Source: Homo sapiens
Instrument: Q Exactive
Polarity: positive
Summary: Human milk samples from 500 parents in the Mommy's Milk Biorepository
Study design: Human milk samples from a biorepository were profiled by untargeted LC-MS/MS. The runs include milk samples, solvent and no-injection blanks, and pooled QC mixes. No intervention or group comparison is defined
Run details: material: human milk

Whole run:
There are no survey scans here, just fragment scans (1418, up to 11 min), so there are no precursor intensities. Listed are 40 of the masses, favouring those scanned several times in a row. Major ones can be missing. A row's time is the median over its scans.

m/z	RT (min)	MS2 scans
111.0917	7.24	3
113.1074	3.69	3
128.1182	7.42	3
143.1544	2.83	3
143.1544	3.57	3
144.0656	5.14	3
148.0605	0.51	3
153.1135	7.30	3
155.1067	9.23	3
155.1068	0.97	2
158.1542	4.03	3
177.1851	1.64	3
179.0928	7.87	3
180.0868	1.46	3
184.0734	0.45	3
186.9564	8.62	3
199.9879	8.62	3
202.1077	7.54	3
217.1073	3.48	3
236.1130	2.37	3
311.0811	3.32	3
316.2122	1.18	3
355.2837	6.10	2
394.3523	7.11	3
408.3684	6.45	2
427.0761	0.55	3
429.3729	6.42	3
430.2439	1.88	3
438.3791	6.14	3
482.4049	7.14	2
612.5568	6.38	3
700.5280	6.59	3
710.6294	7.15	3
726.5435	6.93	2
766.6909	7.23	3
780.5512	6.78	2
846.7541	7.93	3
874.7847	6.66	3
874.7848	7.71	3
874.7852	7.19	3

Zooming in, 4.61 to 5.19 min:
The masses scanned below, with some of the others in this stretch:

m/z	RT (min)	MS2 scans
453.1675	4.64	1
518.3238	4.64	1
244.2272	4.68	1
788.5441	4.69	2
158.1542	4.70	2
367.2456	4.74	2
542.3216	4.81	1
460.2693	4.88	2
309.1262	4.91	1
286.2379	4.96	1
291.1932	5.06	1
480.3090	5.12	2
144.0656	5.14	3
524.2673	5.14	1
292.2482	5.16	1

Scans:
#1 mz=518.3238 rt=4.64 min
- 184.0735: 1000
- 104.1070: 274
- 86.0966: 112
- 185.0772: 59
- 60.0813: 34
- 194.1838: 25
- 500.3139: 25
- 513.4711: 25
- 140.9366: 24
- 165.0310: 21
Lipid: LPC 18:3 (C26H48NO7P, [M+H]+).
Peak formulas, by exact mass: 184.0735: C5H15NO4P+ | 104.1070: C5H14NO+ | 86.0966: C5H12N+

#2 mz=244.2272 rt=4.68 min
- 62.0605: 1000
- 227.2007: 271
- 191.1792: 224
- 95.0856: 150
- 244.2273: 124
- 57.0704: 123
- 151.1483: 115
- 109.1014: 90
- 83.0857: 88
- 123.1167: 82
N-acylethanolamine; NAE 12:0; C14H29NO2; [M+H]+.
Peak formulas, by exact mass: 244.2273: precursor | 227.2007: C14H27O2+ (NH3 lost) | 191.1792: C14H23+ (2 H2O + NH3 lost) | 151.1483: C11H19+ | 123.1167: C9H15+ | 109.1014: C8H13+ | 95.0856: C7H11+ | 83.0857: C6H11+ | 62.0605: C2H8NO+ | 57.0704: C4H9+

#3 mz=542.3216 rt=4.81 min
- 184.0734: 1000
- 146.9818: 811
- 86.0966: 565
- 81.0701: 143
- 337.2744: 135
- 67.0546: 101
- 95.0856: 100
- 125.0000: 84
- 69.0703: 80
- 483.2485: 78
Composition C26H50NNaO7P+; not identified further. Class: Glycerophospholipids.
Peak formulas, by exact mass: 483.2485: C23H41NaO7P+ (C3H9N lost) | 337.2744: C21H37O3+ | 146.9818: C2H5NaO4P+ | 95.0856: C7H11+ | 86.0966: C5H12N+ | 81.0701: C6H9+ | 69.0703: C5H9+ | 67.0546: C5H7+

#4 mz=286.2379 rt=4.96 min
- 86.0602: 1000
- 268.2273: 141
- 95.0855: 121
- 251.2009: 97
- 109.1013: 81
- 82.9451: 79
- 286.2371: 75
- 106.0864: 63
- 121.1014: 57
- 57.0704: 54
Composition C16H32NO3+; not identified further.
Peak formulas, by exact mass: 286.2371: precursor | 268.2273: C16H30NO2+ (H2O lost) | 251.2009: C16H27O2+ (H2O + NH3 lost) | 121.1014: C9H13+ | 109.1013: C8H13+ | 106.0864: C4H12NO2+ | 95.0855: C7H11+ | 86.0602: C4H8NO+ | 57.0704: C4H9+

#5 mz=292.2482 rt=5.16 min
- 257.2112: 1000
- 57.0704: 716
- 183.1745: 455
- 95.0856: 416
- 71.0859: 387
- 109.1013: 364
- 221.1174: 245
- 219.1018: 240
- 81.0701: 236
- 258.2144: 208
Composition C15H34NO4+; not identified further. Class: Glycerolipids.
Peak formulas, by exact mass: 257.2112: C15H29O3+ (H2O + NH3 lost) | 183.1745: C12H23O+ | 109.1013: C8H13+ | 95.0856: C7H11+ | 81.0701: C6H9+ | 71.0859: C5H11+ | 57.0704: C4H9+

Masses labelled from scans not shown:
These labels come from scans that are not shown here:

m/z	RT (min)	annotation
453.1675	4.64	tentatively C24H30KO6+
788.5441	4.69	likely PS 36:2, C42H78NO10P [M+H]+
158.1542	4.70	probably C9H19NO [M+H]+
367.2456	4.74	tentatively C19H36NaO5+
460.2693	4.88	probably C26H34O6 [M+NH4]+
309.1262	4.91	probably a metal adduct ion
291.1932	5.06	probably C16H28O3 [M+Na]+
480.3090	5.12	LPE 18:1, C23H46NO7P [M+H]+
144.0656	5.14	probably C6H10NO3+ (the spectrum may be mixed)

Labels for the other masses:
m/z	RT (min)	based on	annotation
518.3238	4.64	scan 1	LPC 18:3, C26H48NO7P [M+H]+
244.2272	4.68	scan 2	NAE 12:0, C14H29NO2 [M+H]+
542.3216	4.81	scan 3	C26H50NNaO7P+
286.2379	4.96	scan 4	C16H32NO3+
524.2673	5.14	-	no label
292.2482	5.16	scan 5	C15H34NO4+